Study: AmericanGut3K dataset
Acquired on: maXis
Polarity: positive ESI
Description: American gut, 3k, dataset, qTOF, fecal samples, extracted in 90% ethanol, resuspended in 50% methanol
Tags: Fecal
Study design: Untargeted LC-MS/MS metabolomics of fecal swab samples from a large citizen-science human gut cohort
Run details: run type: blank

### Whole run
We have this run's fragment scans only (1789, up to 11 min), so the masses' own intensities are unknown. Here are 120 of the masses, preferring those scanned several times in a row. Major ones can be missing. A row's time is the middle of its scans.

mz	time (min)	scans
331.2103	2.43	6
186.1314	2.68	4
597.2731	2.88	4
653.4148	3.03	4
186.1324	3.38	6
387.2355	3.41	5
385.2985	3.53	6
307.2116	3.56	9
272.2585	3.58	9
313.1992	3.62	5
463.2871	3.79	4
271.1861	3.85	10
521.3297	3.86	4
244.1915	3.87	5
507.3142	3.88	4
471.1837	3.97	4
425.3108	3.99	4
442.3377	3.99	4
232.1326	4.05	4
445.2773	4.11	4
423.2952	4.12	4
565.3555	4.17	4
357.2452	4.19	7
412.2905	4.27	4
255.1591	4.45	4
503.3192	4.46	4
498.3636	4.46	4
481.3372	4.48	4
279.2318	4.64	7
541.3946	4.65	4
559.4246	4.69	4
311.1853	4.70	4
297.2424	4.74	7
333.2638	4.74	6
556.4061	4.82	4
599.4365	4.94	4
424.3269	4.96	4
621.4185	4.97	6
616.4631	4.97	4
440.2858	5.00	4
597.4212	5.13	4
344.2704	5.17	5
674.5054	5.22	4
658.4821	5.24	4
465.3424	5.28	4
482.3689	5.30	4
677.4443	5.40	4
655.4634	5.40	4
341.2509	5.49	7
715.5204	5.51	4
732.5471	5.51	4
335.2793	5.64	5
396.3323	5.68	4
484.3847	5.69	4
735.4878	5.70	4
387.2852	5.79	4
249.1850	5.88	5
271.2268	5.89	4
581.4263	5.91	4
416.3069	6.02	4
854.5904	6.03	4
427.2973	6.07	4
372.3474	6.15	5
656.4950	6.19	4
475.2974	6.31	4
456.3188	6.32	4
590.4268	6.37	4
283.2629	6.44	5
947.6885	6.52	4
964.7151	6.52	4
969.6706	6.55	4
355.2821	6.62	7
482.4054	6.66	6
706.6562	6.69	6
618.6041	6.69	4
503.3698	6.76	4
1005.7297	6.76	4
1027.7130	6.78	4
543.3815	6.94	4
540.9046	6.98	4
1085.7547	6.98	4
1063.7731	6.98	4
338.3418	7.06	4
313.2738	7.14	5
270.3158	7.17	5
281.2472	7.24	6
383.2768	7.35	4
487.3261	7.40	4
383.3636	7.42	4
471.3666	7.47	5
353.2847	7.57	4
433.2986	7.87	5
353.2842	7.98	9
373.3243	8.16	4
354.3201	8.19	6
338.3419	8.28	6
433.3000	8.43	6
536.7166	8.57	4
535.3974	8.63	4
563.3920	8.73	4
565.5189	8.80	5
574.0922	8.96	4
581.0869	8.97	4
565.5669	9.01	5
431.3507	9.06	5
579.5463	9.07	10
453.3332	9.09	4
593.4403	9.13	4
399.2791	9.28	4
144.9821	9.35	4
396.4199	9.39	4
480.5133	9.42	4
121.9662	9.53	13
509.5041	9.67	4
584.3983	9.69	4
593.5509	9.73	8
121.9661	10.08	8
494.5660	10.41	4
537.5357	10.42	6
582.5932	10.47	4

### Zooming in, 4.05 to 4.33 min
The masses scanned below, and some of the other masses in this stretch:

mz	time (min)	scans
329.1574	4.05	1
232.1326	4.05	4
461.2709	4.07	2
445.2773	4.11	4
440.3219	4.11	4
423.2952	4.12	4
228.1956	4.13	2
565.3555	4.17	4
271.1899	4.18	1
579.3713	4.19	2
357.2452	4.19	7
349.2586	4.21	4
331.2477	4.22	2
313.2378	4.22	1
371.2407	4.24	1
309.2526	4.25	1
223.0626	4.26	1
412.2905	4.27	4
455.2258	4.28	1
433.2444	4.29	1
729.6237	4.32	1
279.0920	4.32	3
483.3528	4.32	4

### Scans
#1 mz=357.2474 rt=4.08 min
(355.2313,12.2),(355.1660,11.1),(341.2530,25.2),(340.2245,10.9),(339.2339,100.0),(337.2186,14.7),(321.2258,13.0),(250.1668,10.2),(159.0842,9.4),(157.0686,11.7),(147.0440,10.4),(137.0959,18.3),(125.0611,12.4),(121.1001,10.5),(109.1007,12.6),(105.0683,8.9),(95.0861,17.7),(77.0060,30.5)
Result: Formula candidates: C20H37O3S+, score 0.10. Precursor loses 2 H2O to 321.2258. Fragments with one fitting formula: 121.1001 C9H13+, 109.1007 C8H13+, 95.0861 C7H11+.

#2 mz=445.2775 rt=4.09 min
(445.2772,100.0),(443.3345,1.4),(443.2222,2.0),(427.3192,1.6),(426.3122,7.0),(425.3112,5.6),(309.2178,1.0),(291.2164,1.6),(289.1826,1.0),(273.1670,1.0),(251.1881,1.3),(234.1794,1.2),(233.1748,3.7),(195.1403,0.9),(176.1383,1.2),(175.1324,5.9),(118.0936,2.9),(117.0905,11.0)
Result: Tentative composition C21H42NaO8+. This ion alone may not settle the call.

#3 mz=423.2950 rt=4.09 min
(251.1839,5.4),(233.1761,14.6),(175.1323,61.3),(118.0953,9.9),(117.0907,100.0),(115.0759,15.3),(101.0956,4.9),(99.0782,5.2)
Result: C21H43O8+; most likely C21H42O8 as [M+H]+. No structure assigned. Likely class: Organooxygen compounds.
Peaks: 251.1839: C12H27O5+ | 175.1323: C9H19O3+ | 117.0907: C6H13O2+ | 115.0759: C6H11O2+ | 101.0956: C6H13O+

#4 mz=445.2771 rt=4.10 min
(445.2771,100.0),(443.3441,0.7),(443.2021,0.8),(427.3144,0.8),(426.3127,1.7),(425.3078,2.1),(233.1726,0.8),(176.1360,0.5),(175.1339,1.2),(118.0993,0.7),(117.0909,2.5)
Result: Appears at about the same time as scan 3, and the two masses fit one molecule, C21H42O8, as [M+H]+ there and [M+Na]+ here. So this ion is probably C21H42NaO8+.

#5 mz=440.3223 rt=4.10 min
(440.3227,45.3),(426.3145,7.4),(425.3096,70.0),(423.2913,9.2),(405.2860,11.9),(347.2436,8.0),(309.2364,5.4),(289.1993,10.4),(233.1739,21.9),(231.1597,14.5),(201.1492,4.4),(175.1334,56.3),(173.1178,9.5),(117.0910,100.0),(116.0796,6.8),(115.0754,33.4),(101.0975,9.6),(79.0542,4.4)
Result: Elutes with scan 3, and the two masses fit one molecule, C21H42O8, as [M+H]+ there and [M+NH4]+ here. The ion is then C21H46NO8+.
Peaks: 440.3227: C21H46NO8+ precursor | 405.2860: C21H41O7+ (H2O + NH3 lost) | 347.2436: C18H35O6+ | 233.1739: C12H25O4+ | 231.1597: C12H23O4+ | 201.1492: C11H21O3+ | 175.1334: C9H19O3+ | 173.1178: C9H17O3+ | 117.0910: C6H13O2+ | 115.0754: C6H11O2+ | 79.0542: C6H7+

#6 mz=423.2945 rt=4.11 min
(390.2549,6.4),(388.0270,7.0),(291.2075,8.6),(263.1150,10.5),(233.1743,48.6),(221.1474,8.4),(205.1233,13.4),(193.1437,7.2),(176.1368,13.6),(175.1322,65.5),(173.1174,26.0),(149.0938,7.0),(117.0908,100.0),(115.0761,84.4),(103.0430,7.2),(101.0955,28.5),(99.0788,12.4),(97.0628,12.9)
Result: C21H43O8+; most likely C21H42O8 as [M+H]+. No structure assigned. A better scan would help confirm this.
Peaks: 233.1743: C12H25O4+ | 193.1437: C9H21O4+ | 175.1322: C9H19O3+ | 173.1174: C9H17O3+ | 117.0908: C6H13O2+ | 115.0761: C6H11O2+ | 101.0955: C6H13O+

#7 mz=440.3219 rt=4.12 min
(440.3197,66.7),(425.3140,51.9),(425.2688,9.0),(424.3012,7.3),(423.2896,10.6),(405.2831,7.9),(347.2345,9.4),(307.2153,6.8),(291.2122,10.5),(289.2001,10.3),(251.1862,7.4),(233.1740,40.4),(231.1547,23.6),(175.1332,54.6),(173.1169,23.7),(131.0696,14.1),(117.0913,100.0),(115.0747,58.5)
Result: Comes out with scan 3, and together they fit one molecule, C21H42O8, as [M+H]+ there and [M+NH4]+ here. So this ion is probably C21H46NO8+.
Peaks: 440.3197: C21H46NO8+ precursor | 405.2831: C21H41O7+ (H2O + NH3 lost) | 251.1862: C12H27O5+ | 233.1740: C12H25O4+ | 175.1332: C9H19O3+ | 173.1169: C9H17O3+ | 131.0696: C6H11O3+ | 117.0913: C6H13O2+ | 115.0747: C6H11O2+
Possible structures for C21H42O8 [M+NH4]+ (probability): CC(O)COC(C)COC(C)COC(C)COC(C)COC(C)COCC1CO1 (in silico): 0.09 | CC(CO)OCC(C)OCC(C)OCC(C)OCC(C)OCC(C)OCC1CO1 (in silico): 0.03 | none of these: 0.88

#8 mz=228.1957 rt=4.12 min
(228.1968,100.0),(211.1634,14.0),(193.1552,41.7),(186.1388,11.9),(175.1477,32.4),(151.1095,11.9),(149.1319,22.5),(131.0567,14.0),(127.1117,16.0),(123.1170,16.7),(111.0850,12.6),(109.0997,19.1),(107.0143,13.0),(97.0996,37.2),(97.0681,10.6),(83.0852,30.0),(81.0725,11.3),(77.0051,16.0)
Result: Ion formula C13H26NO2+; adduct and structure open.

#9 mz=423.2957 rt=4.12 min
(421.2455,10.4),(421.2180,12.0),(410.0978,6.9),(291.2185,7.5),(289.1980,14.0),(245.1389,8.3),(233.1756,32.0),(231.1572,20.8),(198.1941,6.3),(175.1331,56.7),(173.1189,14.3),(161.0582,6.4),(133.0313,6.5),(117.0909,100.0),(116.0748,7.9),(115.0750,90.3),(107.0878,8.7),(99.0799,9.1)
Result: Tentative composition C21H43O8+.
Peaks: 233.1756: C12H25O4+ | 231.1572: C12H23O4+ | 175.1331: C9H19O3+ | 117.0909: C6H13O2+ | 115.0750: C6H11O2+ | 99.0799: C6H11O+

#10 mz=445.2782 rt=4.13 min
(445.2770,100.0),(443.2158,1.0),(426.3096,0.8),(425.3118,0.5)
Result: Appears at about the same time as scan 3, and the two masses fit one molecule, C21H42O8, as [M+H]+ there and [M+Na]+ here. So this ion is probably C21H42NaO8+.

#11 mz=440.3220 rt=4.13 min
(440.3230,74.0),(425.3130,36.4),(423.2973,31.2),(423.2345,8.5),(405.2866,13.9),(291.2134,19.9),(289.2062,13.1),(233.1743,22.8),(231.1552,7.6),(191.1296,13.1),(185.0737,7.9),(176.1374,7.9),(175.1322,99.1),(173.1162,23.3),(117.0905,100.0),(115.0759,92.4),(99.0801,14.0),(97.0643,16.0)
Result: Appears at about the same time as scan 3, and together they fit one molecule, C21H42O8, as [M+H]+ there and [M+NH4]+ here. So this ion is probably C21H46NO8+.
Peaks: 440.3230: C21H46NO8+ precursor | 233.1743: C12H25O4+ | 191.1296: C12H17NO+• | 175.1322: C9H19O3+ | 173.1162: C9H17O3+ | 117.0905: C6H13O2+ | 115.0759: C6H11O2+ | 99.0801: C6H11O+ | 97.0643: C6H9O+

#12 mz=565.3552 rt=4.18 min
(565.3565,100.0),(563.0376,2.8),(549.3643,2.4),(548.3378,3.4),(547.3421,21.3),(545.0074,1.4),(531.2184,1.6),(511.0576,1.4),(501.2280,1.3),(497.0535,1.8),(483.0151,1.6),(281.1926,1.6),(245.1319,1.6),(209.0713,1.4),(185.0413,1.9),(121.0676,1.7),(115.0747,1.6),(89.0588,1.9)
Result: Formula candidates: C32H53O6S+, score 0.32. Precursor loses H2O to 547.3421. Fragments with one fitting formula: 89.0588 C4H9O2+.

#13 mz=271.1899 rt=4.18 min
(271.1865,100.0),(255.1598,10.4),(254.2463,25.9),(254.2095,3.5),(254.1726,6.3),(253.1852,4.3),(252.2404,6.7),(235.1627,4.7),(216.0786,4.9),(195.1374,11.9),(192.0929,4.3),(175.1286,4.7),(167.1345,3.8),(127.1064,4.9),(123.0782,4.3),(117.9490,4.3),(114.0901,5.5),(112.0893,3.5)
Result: Unknown.

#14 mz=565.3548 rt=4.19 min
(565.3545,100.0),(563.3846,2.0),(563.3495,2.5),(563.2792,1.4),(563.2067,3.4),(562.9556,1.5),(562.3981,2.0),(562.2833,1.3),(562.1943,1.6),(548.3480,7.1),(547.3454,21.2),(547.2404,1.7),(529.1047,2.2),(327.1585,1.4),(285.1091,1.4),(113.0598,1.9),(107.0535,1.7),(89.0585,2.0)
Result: Precursor loses H2O to 547.3454. Fragments with one fitting formula: 113.0598 C6H9O2+.

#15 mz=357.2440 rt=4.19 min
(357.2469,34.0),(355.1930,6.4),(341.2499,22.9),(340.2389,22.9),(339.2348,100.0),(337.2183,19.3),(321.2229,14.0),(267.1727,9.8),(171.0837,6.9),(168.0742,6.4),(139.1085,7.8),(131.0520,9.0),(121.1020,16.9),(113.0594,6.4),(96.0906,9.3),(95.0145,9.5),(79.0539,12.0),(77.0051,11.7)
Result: Ion formula C23H33O3+; adduct and structure open. A better scan would help confirm this.

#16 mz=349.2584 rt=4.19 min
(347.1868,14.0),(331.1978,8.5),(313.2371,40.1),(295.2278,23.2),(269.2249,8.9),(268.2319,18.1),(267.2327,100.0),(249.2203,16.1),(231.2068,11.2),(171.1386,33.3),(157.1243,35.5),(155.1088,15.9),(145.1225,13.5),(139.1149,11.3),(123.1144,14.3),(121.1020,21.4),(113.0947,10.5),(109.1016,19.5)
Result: Ion formula C18H37O6+; adduct and structure open. This ion alone may not settle the call.
Peaks: 313.2371: C18H33O4+ (2 H2O lost) | 295.2278: C18H31O3+ (3 H2O lost) | 267.2327: C17H31O2+ | 249.2203: C17H29O+ | 171.1386: C10H19O2+ | 145.1225: C8H17O2+ | 109.1016: C8H13+

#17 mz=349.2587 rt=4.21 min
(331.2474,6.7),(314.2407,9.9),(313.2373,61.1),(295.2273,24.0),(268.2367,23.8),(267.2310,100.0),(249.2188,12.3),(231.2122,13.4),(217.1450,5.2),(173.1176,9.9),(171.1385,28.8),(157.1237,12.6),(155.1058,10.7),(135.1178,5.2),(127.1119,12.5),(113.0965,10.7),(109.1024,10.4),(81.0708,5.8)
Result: C18H37O6+; most likely C18H36O6 as [M+H]+. No structure assigned. Likely class: Fatty Acyls.
Peaks: 331.2474: C18H35O5+ (H2O lost) | 313.2373: C18H33O4+ (2 H2O lost) | 295.2273: C18H31O3+ (3 H2O lost) | 267.2310: C17H31O2+ | 173.1176: C9H17O3+ | 171.1385: C10H19O2+ | 155.1058: C9H15O2+ | 127.1119: C8H15O+ | 113.0965: C7H13O+ | 81.0708: C6H9+

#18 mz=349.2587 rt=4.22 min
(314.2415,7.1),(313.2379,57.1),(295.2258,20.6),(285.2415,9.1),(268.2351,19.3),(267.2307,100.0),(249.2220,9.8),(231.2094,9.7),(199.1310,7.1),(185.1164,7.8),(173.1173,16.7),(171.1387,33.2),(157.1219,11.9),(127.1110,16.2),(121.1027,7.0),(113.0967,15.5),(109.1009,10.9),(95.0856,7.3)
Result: C18H37O6+; most likely C18H36O6 as [M+H]+. No structure assigned. Likely class: Fatty Acyls.
Peaks: 313.2379: C18H33O4+ (2 H2O lost) | 295.2258: C18H31O3+ (3 H2O lost) | 285.2415: C17H33O3+ (CH2O2 + H2O lost) | 267.2307: C17H31O2+ | 249.2220: C17H29O+ | 231.2094: C17H27+ | 185.1164: C10H17O3+ | 173.1173: C9H17O3+ | 157.1219: C9H17O2+ | 127.1110: C8H15O+ | 113.0967: C7H13O+ | 109.1009: C8H13+ | 95.0856: C7H11+

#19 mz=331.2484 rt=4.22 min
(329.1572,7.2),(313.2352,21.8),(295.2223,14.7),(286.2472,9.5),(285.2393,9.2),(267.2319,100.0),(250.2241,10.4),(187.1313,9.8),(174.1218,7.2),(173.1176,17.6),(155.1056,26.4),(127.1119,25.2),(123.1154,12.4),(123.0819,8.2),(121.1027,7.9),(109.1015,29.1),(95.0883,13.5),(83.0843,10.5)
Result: Elutes with scan 17, and the two masses fit one molecule, C18H36O6, as [M+H]+ there and [M+H-H2O]+ here. So this ion is probably C18H35O5+.
Peaks: 313.2352: C18H33O4+ (H2O lost) | 267.2319: C17H31O2+ (CH2O2 + H2O lost) | 187.1313: C10H19O3+ | 173.1176: C9H17O3+ | 155.1056: C9H15O2+ | 127.1119: C8H15O+ | 109.1015: C8H13+

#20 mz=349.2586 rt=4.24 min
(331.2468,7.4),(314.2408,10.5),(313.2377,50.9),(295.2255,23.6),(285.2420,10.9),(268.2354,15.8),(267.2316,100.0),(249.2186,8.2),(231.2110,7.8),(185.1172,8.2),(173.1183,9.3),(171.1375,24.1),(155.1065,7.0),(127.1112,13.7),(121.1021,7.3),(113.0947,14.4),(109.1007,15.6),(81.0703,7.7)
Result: C18H37O6+; most likely C18H36O6 as [M+H]+. No structure assigned. Likely class: Fatty Acyls.
Peaks: 331.2468: C18H35O5+ (H2O lost) | 313.2377: C18H33O4+ (2 H2O lost) | 295.2255: C18H31O3+ (3 H2O lost) | 285.2420: C17H33O3+ (CH2O2 + H2O lost) | 267.2316: C17H31O2+ | 231.2110: C17H27+ | 185.1172: C10H17O3+ | 171.1375: C10H19O2+ | 155.1065: C9H15O2+ | 127.1112: C8H15O+ | 109.1007: C8H13+ | 81.0703: C6H9+

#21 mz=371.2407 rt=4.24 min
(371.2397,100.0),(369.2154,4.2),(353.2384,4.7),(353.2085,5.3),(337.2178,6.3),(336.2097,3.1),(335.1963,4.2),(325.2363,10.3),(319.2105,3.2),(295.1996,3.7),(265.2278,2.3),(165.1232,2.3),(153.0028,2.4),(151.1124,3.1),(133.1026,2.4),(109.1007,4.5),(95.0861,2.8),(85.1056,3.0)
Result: Comes out with scan 17, and the two masses fit one molecule, C18H36O6, as [M+H]+ there and [M+Na]+ here. Going by this scan only: Precursor loses CH2O2 to 325.2363. Fragments with one fitting formula: 151.1124 C10H15O+, 109.1007 C8H13+, 95.0861 C7H11+.

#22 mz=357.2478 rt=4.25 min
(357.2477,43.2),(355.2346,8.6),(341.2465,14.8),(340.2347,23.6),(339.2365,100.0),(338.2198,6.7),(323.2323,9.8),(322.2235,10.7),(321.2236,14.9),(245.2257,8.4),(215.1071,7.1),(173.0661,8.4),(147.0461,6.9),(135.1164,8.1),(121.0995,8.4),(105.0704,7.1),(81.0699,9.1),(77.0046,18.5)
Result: Formula candidates: C17H33N4O4+, score 0.12. Precursor loses H2O to 339.2365. Fragments with one fitting formula: 135.1164 C10H15+, 105.0704 C8H9+, 81.0699 C6H9+.

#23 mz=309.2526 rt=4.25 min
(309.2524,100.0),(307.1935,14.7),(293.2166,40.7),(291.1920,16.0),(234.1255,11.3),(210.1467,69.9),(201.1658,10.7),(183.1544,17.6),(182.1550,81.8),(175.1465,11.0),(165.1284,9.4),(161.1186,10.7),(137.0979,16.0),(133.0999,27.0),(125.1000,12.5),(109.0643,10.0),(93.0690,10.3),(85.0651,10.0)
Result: Fragments with one fitting formula: 93.0690 C7H9+, 85.0651 C5H9O+.

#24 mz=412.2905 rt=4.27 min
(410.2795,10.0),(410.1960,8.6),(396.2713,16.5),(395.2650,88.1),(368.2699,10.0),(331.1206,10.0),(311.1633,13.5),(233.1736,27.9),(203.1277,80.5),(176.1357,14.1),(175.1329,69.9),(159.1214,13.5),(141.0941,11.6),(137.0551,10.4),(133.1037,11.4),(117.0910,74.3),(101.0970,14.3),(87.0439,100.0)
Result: Formula candidates: C19H42NO8+, score 0.80. If right, neutral C19H38O8, [M+NH4]+. Under C19H42NO8+: assigned product ions: 395.2650 C19H39O8+, 233.1736 C12H25O4+, 203.1277 C10H19O4+, 175.1329 C9H19O3+, 117.0910 C6H13O2+, 87.0439 C4H7O2+. Precursor loses NH3 to 395.2650.

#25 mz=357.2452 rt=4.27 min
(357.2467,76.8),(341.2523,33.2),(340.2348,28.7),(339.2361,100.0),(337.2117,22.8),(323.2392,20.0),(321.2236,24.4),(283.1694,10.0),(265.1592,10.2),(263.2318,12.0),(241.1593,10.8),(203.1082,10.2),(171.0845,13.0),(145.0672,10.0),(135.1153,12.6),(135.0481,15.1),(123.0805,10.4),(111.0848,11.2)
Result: Formula candidates: C20H37O3S+, score 0.37. Precursor loses 2 H2O to 321.2236. Fragments with one fitting formula: 123.0805 C8H11O+.

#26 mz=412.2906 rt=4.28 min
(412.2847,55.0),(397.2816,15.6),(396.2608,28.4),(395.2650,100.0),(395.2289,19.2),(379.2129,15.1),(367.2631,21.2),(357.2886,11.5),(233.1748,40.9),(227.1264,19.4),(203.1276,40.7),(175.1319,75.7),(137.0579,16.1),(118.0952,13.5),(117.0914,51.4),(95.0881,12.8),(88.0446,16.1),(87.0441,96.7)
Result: Formula candidates: C19H42NO8+, score 0.77. If right, neutral C19H38O8, [M+NH4]+. Under C19H42NO8+: fragments: 396.2608 C18H38NO8+, 395.2650 C19H39O8+, 233.1748 C12H25O4+, 203.1276 C10H19O4+, 175.1319 C9H19O3+, 117.0914 C6H13O2+, 87.0441 C4H7O2+. Precursor loses NH3 to 395.2650.

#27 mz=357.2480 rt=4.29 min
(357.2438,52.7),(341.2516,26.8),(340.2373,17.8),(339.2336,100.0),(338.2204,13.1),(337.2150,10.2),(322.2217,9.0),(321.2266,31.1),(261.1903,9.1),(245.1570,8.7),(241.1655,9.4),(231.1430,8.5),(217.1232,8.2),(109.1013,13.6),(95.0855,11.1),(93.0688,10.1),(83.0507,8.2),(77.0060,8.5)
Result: Precursor loses 2 H2O to 321.2266. Fragments with one fitting formula: 109.1013 C8H13+, 95.0855 C7H11+.

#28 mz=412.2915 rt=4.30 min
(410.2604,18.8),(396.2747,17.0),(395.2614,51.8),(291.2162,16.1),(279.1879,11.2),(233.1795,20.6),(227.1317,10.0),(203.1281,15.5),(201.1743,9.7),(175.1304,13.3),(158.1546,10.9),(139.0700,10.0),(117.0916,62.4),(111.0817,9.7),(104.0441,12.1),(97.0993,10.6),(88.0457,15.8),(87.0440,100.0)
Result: Formula candidates: C19H42NO8+, score 0.35. Fragments with one fitting formula: 158.1546 C9H20NO+, 117.0916 C6H13O2+, 87.0440 C4H7O2+.

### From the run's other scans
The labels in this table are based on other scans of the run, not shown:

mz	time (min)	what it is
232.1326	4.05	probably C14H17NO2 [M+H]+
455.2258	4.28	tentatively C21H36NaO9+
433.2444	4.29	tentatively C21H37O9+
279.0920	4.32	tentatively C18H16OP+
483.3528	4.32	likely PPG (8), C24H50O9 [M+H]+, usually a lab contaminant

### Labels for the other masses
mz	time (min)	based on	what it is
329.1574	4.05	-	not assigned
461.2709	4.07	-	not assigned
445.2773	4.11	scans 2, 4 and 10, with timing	probably [M+Na]+ of the molecule that gives 423.2952 (C21H42O8)
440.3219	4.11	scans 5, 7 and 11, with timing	probably [M+NH4]+ of the molecule that gives 423.2952 (C21H42O8)
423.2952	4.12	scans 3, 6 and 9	probably C21H42O8 [M+H]+
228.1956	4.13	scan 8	probably C13H26NO2+
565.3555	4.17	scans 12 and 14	not assigned
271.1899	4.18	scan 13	not assigned
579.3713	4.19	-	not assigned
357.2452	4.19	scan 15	probably C23H33O3+
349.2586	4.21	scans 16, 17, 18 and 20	probably C18H36O6 [M+H]+
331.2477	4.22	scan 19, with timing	probably [M+H-H2O]+ of the molecule that gives 349.2586 (C18H36O6)
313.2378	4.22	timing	probably [M+H-2H2O]+ of the molecule that gives 349.2586 (C18H36O6)
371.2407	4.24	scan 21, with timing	probably [M+Na]+ of the molecule that gives 349.2586 (C18H36O6)
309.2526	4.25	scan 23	not assigned
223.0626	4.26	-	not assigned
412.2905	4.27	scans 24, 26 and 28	not assigned
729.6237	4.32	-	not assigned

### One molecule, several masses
- At 4.12 min, 3 masses probably come from one molecule, C21H42O8: 423.2952 [M+H]+, 445.2773 [M+Na]+ and 440.3219 [M+NH4]+.
- At 4.21 min, 4 masses probably come from one molecule, C18H36O6: 349.2586 [M+H]+, 371.2407 [M+Na]+, 331.2477 [M+H-H2O]+ and 313.2378 [M+H-2H2O]+.